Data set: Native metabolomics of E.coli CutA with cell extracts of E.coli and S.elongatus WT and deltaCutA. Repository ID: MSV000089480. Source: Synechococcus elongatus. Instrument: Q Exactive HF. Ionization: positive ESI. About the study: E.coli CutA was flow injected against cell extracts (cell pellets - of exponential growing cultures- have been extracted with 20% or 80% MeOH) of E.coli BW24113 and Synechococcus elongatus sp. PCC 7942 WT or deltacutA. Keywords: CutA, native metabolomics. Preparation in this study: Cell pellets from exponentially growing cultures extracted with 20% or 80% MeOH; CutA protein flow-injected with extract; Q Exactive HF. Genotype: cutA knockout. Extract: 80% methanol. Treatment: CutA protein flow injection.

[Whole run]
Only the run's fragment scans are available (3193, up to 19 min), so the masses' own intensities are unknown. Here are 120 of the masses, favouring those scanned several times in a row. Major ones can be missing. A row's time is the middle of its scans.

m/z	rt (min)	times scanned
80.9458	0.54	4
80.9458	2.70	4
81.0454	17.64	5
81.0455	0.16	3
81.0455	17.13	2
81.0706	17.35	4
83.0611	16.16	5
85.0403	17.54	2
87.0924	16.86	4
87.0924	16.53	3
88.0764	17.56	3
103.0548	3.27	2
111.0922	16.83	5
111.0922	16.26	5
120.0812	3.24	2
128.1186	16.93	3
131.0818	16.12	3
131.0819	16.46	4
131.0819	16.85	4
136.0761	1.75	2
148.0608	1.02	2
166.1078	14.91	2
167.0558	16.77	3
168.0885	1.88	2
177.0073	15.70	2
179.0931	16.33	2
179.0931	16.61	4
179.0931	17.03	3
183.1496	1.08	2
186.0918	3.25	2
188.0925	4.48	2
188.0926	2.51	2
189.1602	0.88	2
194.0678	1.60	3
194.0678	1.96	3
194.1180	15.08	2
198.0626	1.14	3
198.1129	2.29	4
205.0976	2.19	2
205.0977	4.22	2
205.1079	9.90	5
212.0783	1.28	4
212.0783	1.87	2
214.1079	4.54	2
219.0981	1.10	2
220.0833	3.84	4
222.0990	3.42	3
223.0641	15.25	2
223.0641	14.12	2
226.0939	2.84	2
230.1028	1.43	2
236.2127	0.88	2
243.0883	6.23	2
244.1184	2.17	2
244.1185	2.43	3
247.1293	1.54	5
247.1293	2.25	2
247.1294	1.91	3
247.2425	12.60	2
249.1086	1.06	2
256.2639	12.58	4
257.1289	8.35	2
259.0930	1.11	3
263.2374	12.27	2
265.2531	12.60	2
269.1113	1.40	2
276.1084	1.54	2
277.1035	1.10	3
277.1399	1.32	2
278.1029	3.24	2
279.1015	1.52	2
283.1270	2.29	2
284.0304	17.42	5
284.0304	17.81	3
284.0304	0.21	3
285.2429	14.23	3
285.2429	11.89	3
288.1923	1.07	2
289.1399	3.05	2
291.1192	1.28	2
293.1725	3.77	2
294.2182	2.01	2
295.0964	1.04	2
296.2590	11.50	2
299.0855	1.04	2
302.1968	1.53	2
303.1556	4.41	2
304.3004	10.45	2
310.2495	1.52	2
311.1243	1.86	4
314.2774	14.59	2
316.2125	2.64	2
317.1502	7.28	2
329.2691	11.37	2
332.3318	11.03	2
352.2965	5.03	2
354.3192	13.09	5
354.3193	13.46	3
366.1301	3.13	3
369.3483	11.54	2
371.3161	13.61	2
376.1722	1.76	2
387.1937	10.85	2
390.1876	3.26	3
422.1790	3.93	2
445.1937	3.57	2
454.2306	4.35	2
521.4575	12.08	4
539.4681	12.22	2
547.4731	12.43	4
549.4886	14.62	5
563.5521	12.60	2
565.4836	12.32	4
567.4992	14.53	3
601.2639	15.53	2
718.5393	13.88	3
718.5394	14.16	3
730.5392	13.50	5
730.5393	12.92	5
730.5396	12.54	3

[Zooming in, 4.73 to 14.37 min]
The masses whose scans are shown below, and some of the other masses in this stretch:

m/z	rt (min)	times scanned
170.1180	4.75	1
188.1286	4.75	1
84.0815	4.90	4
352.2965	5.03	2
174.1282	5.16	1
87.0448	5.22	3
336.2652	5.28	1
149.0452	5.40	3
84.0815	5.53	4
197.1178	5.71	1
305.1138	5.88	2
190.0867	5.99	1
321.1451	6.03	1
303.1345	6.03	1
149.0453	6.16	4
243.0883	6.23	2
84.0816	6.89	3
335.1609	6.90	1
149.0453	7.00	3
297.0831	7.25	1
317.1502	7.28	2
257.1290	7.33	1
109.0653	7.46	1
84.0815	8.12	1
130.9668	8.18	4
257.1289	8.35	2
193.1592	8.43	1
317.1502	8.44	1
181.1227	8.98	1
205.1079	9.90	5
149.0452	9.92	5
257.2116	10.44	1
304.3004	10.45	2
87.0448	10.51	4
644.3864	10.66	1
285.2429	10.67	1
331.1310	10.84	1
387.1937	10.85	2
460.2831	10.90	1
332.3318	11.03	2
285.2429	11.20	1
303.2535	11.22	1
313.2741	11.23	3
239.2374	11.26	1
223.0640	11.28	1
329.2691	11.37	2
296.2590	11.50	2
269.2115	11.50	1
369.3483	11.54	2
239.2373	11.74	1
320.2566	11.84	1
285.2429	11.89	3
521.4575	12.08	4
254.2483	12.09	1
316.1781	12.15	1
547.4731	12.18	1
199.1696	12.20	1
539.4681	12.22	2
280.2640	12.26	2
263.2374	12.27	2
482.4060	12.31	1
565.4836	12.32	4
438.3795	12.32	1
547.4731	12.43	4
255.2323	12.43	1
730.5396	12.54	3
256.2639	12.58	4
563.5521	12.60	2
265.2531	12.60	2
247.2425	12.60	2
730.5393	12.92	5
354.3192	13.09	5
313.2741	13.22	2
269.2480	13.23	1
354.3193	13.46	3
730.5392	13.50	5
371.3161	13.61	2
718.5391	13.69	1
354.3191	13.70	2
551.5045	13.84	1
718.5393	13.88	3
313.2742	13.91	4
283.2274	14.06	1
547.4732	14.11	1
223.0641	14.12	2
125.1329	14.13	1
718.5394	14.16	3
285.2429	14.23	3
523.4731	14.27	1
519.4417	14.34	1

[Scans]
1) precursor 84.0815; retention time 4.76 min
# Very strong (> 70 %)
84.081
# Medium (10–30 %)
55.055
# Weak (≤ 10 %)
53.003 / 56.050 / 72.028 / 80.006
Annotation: Tentative composition C5H10N+.
Peak formulas, by exact mass:
55.055: C4H7+ loss of CH3N
56.050: C3H6N+ loss of C2H4
84.081: precursor
Candidates for C5H9N [M+H]+, with the chance of each:
2-methyl-1-azabicyclo[1.1.1]pentane, CC1C2CN1C2 0.11
1,2,3,6-Tetrahydropyridine, C1=CCNCC1 0.07
2-Methylbutyronitrile, CCC(C)C#N 0.05
other 0.77

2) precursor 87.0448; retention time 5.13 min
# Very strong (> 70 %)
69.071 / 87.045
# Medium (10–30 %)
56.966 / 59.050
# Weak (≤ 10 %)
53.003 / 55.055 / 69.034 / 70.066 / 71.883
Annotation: Neutral losses: CO to 59.050.

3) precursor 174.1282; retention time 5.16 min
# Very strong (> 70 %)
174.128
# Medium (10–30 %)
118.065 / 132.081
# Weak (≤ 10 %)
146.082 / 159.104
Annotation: [M+H]+ of C12H15N; a weak lead is 2,2,4-Trimethyl-1,2-dihydroquinoline, CC1=CC(C)(C)Nc2ccccc21 or something close to it.
Peak formulas, by exact mass:
118.065: C8H8N+ loss of C4H8
132.081: C9H10N+ loss of C3H6
174.128: precursor
Candidates for C12H15N [M+H]+, with the chance of each:
2,2,4-Trimethyl-1,2-dihydroquinoline, CC1=CC(C)(C)Nc2ccccc21 0.33
other 0.67

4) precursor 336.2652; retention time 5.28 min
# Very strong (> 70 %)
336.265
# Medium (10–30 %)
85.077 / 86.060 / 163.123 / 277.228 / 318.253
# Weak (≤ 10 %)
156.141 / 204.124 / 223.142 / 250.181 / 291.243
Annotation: Tentative composition C19H34N3O2+.

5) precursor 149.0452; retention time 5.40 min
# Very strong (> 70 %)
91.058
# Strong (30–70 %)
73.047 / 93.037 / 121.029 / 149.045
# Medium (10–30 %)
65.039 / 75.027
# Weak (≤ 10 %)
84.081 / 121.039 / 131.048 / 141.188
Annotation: Unassigned.

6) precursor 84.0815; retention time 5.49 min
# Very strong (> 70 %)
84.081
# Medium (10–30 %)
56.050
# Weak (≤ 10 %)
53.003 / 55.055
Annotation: Tentative composition C5H10N+.
Peak formulas, by exact mass:
55.055: C4H7+ loss of CH3N
56.050: C3H6N+ loss of C2H4
84.081: precursor
Candidates for C5H9N [M+H]+, with the chance of each:
2-methyl-1-azabicyclo[1.1.1]pentane, CC1C2CN1C2 0.11
1,2,3,6-Tetrahydropyridine, C1=CCNCC1 0.07
2-Methylbutyronitrile, CCC(C)C#N 0.05
other 0.77

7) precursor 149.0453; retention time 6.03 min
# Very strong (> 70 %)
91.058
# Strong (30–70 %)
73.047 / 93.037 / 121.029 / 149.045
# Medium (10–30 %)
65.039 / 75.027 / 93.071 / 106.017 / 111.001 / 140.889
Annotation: No confident match or formula.

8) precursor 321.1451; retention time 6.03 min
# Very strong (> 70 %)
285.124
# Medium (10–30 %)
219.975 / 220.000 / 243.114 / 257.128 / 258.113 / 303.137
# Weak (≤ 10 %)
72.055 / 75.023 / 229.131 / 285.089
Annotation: C16H21N2O5+; most likely C16H20N2O5 as [M+H]+. No structure assigned.

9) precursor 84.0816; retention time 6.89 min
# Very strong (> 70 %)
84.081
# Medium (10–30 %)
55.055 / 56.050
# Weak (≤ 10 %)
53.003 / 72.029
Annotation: Tentative composition C5H10N+.
Peak formulas, by exact mass:
55.055: C4H7+ loss of CH3N
56.050: C3H6N+ loss of C2H4
84.081: precursor
Candidates for C5H9N [M+H]+, with the chance of each:
2-methyl-1-azabicyclo[1.1.1]pentane, CC1C2CN1C2 0.11
1,2,3,6-Tetrahydropyridine, C1=CCNCC1 0.07
2-Methylbutyronitrile, CCC(C)C#N 0.05
other 0.77

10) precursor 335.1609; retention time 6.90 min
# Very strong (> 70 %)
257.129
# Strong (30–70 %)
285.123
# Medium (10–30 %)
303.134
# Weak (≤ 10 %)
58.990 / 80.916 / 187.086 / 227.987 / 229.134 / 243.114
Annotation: C17H23N2O5+; most likely C17H22N2O5 as [M+H]+. No structure assigned. A better scan would help confirm this.
Peak formulas, by exact mass:
229.134: C14H17N2O+ loss of C3H6O4
243.114: C14H15N2O2+ loss of C3H8O3
257.129: C15H17N2O2+ loss of C2H6O3

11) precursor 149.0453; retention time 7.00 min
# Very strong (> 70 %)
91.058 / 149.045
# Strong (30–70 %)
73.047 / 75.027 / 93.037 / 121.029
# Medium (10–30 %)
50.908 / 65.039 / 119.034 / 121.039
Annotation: Neutral losses: CH2O to 119.034. Fragments with one fitting formula: 119.034 C4H7O4+.

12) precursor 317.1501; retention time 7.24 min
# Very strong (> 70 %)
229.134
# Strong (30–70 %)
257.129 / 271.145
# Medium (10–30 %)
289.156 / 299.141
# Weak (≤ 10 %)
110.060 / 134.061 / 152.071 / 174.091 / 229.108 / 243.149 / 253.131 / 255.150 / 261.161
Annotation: C17H21N2O4+; most likely C17H20N2O4 as [M+H]+. No structure assigned. Class: Tetrapyrroles and derivatives.
Peak formulas, by exact mass:
134.061: C8H8NO+ loss of C9H13NO3
152.071: C8H10NO2+ loss of C9H11NO2
229.134: C14H17N2O+ loss of C3H4O3
255.150: C16H19N2O+ loss of CH2O3
257.129: C15H17N2O2+ loss of C2H4O2
271.145: C16H19N2O2+ loss of CH2O2
289.156: C16H21N2O3+ loss of CO
299.141: C17H19N2O3+ loss of H2O
Candidates for C17H20N2O4 [M+H]+, with the chance of each:
CCC1=C(C)C(=O)NC1=Cc1[nH]c(C=O)c(CCC(=O)O)c1C (in silico) 0.11
CCC1=C(C)C(=Cc2[nH]c(C=O)c(CCC(=O)O)c2C)NC1=O (in silico) 0.05
other 0.84

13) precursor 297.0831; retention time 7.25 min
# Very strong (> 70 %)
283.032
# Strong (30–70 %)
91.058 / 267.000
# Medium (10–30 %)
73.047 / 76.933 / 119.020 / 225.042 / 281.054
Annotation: Likely iron adduct ion: FeC10H25O4S+.

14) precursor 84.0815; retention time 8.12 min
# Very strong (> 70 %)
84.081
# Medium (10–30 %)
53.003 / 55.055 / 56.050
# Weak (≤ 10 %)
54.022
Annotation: Tentative composition C5H10N+.
Peak formulas, by exact mass:
55.055: C4H7+ loss of CH3N
56.050: C3H6N+ loss of C2H4
84.081: precursor
Candidates for C5H9N [M+H]+, with the chance of each:
2-methyl-1-azabicyclo[1.1.1]pentane, CC1C2CN1C2 0.11
1,2,3,6-Tetrahydropyridine, C1=CCNCC1 0.07
2-Methylbutyronitrile, CCC(C)C#N 0.05
other 0.77

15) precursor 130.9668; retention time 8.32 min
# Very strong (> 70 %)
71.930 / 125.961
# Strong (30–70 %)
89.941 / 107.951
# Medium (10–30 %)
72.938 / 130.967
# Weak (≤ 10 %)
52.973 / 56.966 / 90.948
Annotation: Likely inorganic or metal-containing ion.

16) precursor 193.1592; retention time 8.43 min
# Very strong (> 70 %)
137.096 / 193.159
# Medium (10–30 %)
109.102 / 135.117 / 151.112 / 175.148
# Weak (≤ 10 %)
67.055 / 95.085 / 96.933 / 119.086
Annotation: C13H21O+; most likely C13H20O as [M+H]+. No structure assigned.
Peak formulas, by exact mass:
67.055: C5H7+ loss of C8H14O
95.085: C7H11+ loss of C6H10O
109.102: C8H13+ loss of C5H8O
119.086: C9H11+ loss of C4H10O
135.117: C10H15+ loss of C3H6O
137.096: C9H13O+ loss of C4H8
151.112: C10H15O+ loss of C3H6
175.148: C13H19+ loss of H2O
193.159: precursor
Candidates for C13H20O [M+H]+, with the chance of each:
Ionone, CC(=O)C=CC1C(C)=CCCC1(C)C 0.42
3,5,5-trimethyl-6-(2-methylprop-1-enyl)cyclohex-3-en-1-one, CC(C)=CC1C(=O)CC(C)=CC1(C)C 0.04
other 0.54

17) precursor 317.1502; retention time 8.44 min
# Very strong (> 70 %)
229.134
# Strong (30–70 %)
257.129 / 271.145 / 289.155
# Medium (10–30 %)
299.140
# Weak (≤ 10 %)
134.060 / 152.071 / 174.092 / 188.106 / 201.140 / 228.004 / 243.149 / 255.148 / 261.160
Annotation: C17H21N2O4+; most likely C17H20N2O4 as [M+H]+. No structure assigned. Class: Tetrapyrroles and derivatives.
Peak formulas, by exact mass:
134.060: C8H8NO+ loss of C9H13NO3
152.071: C8H10NO2+ loss of C9H11NO2
229.134: C14H17N2O+ loss of C3H4O3
257.129: C15H17N2O2+ loss of C2H4O2
271.145: C16H19N2O2+ loss of CH2O2
299.140: C17H19N2O3+ loss of H2O
Candidates for C17H20N2O4 [M+H]+, with the chance of each:
CCC1=C(C)C(=O)NC1=Cc1[nH]c(C=O)c(CCC(=O)O)c1C (in silico) 0.11
CCC1=C(C)C(=Cc2[nH]c(C=O)c(CCC(=O)O)c2C)NC1=O (in silico) 0.05
other 0.84

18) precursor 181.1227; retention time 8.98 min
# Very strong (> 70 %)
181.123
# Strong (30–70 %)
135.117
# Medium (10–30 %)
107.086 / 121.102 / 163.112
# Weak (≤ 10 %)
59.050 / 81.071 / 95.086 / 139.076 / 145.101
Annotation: Likely Dihydroactinidiolide, CC1(C)CCCC2(C)OC(=O)C=C12 (C11H16O2, [M+H]+). Class: Benzofurans.
Peak formulas, by exact mass:
59.050: C3H7O+ loss of C8H10O
81.071: C6H9+ loss of C5H8O2
95.086: C7H11+ loss of C4H6O2
107.086: C8H11+ loss of C3H6O2
121.102: C9H13+ loss of C2H4O2
135.117: C10H15+ loss of CH2O2
139.076: C8H11O2+ loss of C3H6
163.112: C11H15O+ loss of H2O
181.123: precursor
Candidates for C11H16O2 [M+H]+, with the chance of each:
Dihydroactinidiolide, CC1(C)CCCC2(C)OC(=O)C=C12 0.82
other 0.18

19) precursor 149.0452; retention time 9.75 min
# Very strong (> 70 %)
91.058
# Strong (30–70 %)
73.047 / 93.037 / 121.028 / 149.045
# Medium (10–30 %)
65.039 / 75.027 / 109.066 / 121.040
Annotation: Not annotated.

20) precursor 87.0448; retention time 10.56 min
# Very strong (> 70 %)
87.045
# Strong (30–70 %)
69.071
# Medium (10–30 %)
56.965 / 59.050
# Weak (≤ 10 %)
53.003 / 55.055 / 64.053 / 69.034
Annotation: Neutral losses: CO to 59.050. Fragments with one fitting formula: 59.050 C3H7O+.

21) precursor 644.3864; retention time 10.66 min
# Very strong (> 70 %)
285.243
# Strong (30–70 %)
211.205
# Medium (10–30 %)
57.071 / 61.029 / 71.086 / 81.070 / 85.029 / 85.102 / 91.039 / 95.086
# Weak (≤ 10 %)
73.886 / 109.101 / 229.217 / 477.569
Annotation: Ion formula C29H58NO14+; adduct and structure open. Class: Glycerolipids.
Peak formulas, by exact mass:
57.071: C4H9+
61.029: C2H5O2+
71.086: C5H11+
81.070: C6H9+
85.029: C4H5O2+
85.102: C6H13+
91.039: C3H7O3+
95.086: C7H11+
109.101: C8H13+
229.217: C14H29O2+

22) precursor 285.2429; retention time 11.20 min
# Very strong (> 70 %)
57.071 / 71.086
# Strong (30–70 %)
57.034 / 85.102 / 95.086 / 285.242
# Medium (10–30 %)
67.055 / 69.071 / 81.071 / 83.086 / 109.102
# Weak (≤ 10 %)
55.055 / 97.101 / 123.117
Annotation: C17H33O3+; most likely C17H34O4 as [M+H-H2O]+. No structure assigned.
Peak formulas, by exact mass:
55.055: C4H7+
57.034: C3H5O+
57.071: C4H9+
67.055: C5H7+
69.071: C5H9+
71.086: C5H11+
81.071: C6H9+
83.086: C6H11+
85.102: C6H13+
95.086: C7H11+ loss of C10H22O3
97.101: C7H13+ loss of C10H20O3
109.102: C8H13+ loss of C9H20O3
123.117: C9H15+ loss of C8H18O3
285.242: precursor

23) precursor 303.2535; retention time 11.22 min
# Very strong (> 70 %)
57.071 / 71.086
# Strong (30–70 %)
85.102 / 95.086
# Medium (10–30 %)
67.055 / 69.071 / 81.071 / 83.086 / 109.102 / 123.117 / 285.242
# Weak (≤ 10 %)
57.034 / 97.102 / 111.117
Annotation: Comes out with scan 22, and the two masses fit one molecule, C17H34O4, as [M+H-H2O]+ there and [M+H]+ here. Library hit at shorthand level: MG 14:0 | C17H34O4 | [M+H]+.
Peak formulas, by exact mass:
57.034: C3H5O+
57.071: C4H9+
67.055: C5H7+
69.071: C5H9+
71.086: C5H11+
81.071: C6H9+
83.086: C6H11+
85.102: C6H13+
95.086: C7H11+
97.102: C7H13+
109.102: C8H13+
111.117: C8H15+ loss of C9H20O4
123.117: C9H15+

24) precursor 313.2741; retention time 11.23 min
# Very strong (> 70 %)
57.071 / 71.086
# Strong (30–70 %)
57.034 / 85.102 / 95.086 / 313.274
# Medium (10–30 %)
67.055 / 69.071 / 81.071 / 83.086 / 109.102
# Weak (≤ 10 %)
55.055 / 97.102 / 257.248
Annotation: Likely the lipid MG 16:0 (C19H38O4, [M+H-H2O]+).
Peak formulas, by exact mass:
55.055: C4H7+
57.034: C3H5O+
57.071: C4H9+
67.055: C5H7+
69.071: C5H9+
71.086: C5H11+
81.071: C6H9+
83.086: C6H11+
85.102: C6H13+
95.086: C7H11+
97.102: C7H13+
109.102: C8H13+
257.248: C16H33O2+ loss of C3H4O
313.274: precursor

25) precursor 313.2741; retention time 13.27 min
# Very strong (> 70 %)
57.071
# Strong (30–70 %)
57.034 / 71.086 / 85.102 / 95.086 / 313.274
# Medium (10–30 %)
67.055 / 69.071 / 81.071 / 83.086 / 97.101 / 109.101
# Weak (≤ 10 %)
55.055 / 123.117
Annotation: Ion formula C19H37O3+; adduct and structure open.
Peak formulas, by exact mass:
55.055: C4H7+
57.034: C3H5O+
57.071: C4H9+
67.055: C5H7+
69.071: C5H9+
71.086: C5H11+
81.071: C6H9+
83.086: C6H11+
85.102: C6H13+
95.086: C7H11+
97.101: C7H13+
109.101: C8H13+
123.117: C9H15+ loss of C10H22O3
313.274: precursor

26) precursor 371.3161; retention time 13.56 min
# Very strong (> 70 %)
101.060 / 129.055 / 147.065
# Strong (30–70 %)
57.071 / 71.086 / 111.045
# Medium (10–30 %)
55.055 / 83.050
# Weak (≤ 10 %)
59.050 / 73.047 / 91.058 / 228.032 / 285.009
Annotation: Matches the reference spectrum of Di(2-ethylhexyl) adipate. Formula C22H42O4, ion [M+H]+, structure CCCCC(CC)COC(=O)CCCCC(=O)OCC(CC)CCCC.
Peak formulas, by exact mass:
55.055: C4H7+
57.071: C4H9+ from *CCCC
71.086: C5H11+
83.050: C5H7O+
101.060: C5H9O2+
111.045: C6H7O2+
129.055: C6H9O3+
147.065: C6H11O4+

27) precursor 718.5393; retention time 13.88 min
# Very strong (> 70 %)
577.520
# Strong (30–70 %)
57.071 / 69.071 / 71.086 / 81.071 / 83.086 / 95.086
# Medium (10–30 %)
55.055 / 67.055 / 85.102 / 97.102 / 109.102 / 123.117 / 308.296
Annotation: Lipid: PE 34:1 (C39H76NO8P, [M+H]+).
Peak formulas, by exact mass:
55.055: C4H7+
57.071: C4H9+
67.055: C5H7+
69.071: C5H9+
71.086: C5H11+
81.071: C6H9+
83.086: C6H11+
85.102: C6H13+
95.086: C7H11+
97.102: C7H13+
109.102: C8H13+
123.117: C9H15+
308.296: C20H38NO+

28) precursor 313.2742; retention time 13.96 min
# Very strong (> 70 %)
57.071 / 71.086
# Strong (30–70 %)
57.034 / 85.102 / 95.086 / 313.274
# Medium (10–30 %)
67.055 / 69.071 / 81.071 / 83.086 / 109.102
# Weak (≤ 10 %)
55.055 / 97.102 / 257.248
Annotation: Ion formula C19H37O3+; adduct and structure open. Class: Glycerolipids.
Peak formulas, by exact mass:
55.055: C4H7+
57.034: C3H5O+
57.071: C4H9+
67.055: C5H7+
69.071: C5H9+
71.086: C5H11+
81.071: C6H9+
83.086: C6H11+
85.102: C6H13+
95.086: C7H11+
97.102: C7H13+
109.102: C8H13+
257.248: C16H33O2+ loss of C3H4O
313.274: precursor

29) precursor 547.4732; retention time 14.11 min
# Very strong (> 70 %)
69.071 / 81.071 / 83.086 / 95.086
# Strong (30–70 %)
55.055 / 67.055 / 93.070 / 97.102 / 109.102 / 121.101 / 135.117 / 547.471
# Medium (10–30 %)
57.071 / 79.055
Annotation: Ion formula C35H63O4+; adduct and structure open. Class: Glycerolipids.
Peak formulas, by exact mass:
55.055: C4H7+
57.071: C4H9+
67.055: C5H7+
69.071: C5H9+
79.055: C6H7+
81.071: C6H9+
83.086: C6H11+
93.070: C7H9+
95.086: C7H11+
97.102: C7H13+
109.102: C8H13+
121.101: C9H13+
135.117: C10H15+
547.471: precursor

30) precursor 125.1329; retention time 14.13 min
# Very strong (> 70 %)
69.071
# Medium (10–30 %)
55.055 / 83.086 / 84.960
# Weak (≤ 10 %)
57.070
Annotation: Ion formula C9H17+; adduct and structure open.
Peak formulas, by exact mass:
55.055: C4H7+ loss of C5H10
57.070: C4H9+ loss of C5H8
69.071: C5H9+ loss of C4H8
83.086: C6H11+ loss of C3H6

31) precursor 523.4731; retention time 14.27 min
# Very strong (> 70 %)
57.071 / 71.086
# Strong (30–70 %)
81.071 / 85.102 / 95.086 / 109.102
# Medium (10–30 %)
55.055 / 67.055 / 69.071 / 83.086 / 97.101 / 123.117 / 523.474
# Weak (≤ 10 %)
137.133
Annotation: C33H63O4+; most likely C33H64O5 as [M+H-H2O]+. No structure assigned. Class: Glycerolipids.
Peak formulas, by exact mass:
55.055: C4H7+
57.071: C4H9+
67.055: C5H7+
69.071: C5H9+
71.086: C5H11+
81.071: C6H9+
83.086: C6H11+
85.102: C6H13+
95.086: C7H11+
97.101: C7H13+
109.102: C8H13+
123.117: C9H15+
137.133: C10H17+
523.474: precursor

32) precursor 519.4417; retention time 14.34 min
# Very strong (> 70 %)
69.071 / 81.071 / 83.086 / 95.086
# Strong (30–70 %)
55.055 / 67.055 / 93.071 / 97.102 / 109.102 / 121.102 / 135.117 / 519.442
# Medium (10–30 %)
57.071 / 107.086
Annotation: Ion formula C33H59O4+; adduct and structure open. Class: Glycerolipids.
Peak formulas, by exact mass:
55.055: C4H7+
57.071: C4H9+
67.055: C5H7+
69.071: C5H9+
81.071: C6H9+
83.086: C6H11+
93.071: C7H9+
95.086: C7H11+
97.102: C7H13+
107.086: C8H11+
109.102: C8H13+
121.102: C9H13+
135.117: C10H15+
519.442: precursor

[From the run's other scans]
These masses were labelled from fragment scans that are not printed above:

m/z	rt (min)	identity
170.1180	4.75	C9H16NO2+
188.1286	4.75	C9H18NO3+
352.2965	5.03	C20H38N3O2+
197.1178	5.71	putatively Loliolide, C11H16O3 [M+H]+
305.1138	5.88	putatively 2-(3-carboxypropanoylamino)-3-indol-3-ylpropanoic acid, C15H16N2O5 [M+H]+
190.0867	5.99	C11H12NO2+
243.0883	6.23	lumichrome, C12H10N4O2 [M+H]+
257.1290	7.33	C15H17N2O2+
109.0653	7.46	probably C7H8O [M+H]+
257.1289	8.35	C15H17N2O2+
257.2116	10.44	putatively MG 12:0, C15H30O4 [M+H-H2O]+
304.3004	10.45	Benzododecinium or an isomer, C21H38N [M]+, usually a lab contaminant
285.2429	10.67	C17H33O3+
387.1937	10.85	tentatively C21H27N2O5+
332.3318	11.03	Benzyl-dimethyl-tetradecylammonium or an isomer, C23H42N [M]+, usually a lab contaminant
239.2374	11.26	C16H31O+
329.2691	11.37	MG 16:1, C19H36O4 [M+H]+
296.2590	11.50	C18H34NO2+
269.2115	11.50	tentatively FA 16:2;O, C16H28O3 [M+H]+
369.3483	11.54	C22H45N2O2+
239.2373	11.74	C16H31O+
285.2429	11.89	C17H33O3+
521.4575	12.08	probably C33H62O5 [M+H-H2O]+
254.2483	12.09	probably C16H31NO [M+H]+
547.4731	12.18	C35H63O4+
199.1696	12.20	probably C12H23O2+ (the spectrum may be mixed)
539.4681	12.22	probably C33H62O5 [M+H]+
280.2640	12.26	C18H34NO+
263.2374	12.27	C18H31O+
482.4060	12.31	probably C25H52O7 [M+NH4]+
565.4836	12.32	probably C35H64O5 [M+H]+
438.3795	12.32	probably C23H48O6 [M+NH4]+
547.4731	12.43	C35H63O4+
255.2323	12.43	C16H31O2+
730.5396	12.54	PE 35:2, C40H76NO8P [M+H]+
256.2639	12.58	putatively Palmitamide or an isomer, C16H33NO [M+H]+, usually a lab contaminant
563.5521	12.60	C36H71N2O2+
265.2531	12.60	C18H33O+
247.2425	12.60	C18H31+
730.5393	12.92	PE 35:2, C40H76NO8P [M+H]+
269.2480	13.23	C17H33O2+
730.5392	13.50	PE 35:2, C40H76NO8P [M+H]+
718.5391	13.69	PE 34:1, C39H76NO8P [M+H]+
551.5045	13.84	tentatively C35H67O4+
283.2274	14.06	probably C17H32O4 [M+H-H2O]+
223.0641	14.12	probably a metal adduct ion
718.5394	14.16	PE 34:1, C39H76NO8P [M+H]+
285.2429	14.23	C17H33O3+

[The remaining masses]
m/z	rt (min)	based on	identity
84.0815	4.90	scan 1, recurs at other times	tentatively C5H10N+ (perhaps background, or a peak's tail)
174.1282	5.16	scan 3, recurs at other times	tentatively 2,2,4-Trimethyl-1,2-dihydroquinoline or an isomer, C12H15N [M+H]+, usually a lab contaminant (perhaps background, or a peak's tail)
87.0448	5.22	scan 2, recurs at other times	unassigned (perhaps background, or a peak's tail)
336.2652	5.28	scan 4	tentatively C19H34N3O2+
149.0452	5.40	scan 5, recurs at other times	unassigned (perhaps background, or a peak's tail)
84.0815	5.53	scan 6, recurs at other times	tentatively C5H10N+ (perhaps background, or a peak's tail)
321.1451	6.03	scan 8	probably C16H20N2O5 [M+H]+
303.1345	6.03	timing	probably [M+H-H2O]+ of the molecule that gives 321.1451 (C16H20N2O5)
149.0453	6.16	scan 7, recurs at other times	unassigned (perhaps background, or a peak's tail)
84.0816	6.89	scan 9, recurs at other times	tentatively C5H10N+ (perhaps background, or a peak's tail)
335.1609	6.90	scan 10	probably C17H22N2O5 [M+H]+
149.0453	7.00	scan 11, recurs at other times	unassigned (perhaps background, or a peak's tail)
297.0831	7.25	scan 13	probably an iron adduct ion
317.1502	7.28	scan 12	probably C17H20N2O4 [M+H]+
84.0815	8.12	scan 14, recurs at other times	tentatively C5H10N+ (perhaps background, or a peak's tail)
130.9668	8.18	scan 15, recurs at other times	probably an inorganic or metal-containing ion (perhaps background, or a peak's tail)
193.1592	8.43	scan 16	probably C13H20O [M+H]+
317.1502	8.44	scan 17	probably C17H20N2O4 [M+H]+
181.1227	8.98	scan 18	likely Dihydroactinidiolide, C11H16O2 [M+H]+
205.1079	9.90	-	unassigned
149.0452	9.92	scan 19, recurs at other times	unassigned (perhaps background, or a peak's tail)
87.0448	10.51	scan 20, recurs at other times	unassigned (perhaps background, or a peak's tail)
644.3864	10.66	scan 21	C29H58NO14+
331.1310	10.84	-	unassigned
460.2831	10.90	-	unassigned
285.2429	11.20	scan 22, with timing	probably [M+H-H2O]+ of the molecule that gives 303.2535 (putatively MG 14:0)
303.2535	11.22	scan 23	putatively MG 14:0, C17H34O4 [M+H]+
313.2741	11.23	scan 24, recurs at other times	likely MG 16:0, C19H38O4 [M+H-H2O]+ (perhaps background, or a peak's tail)
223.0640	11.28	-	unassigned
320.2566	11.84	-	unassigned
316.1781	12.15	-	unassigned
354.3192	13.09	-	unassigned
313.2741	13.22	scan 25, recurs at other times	C19H37O3+ (perhaps background, or a peak's tail)
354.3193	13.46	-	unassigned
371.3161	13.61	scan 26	putatively Di(2-ethylhexyl) adipate, C22H42O4 [M+H]+, usually a lab contaminant
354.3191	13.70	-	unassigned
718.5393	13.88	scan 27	PE 34:1, C39H76NO8P [M+H]+
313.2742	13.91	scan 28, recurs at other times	C19H37O3+ (perhaps background, or a peak's tail)
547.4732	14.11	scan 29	C35H63O4+
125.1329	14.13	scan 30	C9H17+
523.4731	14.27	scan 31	probably C33H64O5 [M+H-H2O]+
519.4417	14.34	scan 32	C33H59O4+

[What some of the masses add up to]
- At 6.03 min, 2 masses probably come from one molecule, C16H20N2O5: 321.1451 [M+H]+ and 303.1345 [M+H-H2O]+.
- At 11.22 min, 2 masses probably come from one molecule, putatively MG 14:0 (C17H34O4): 303.2535 [M+H]+ and 285.2429 [M+H-H2O]+.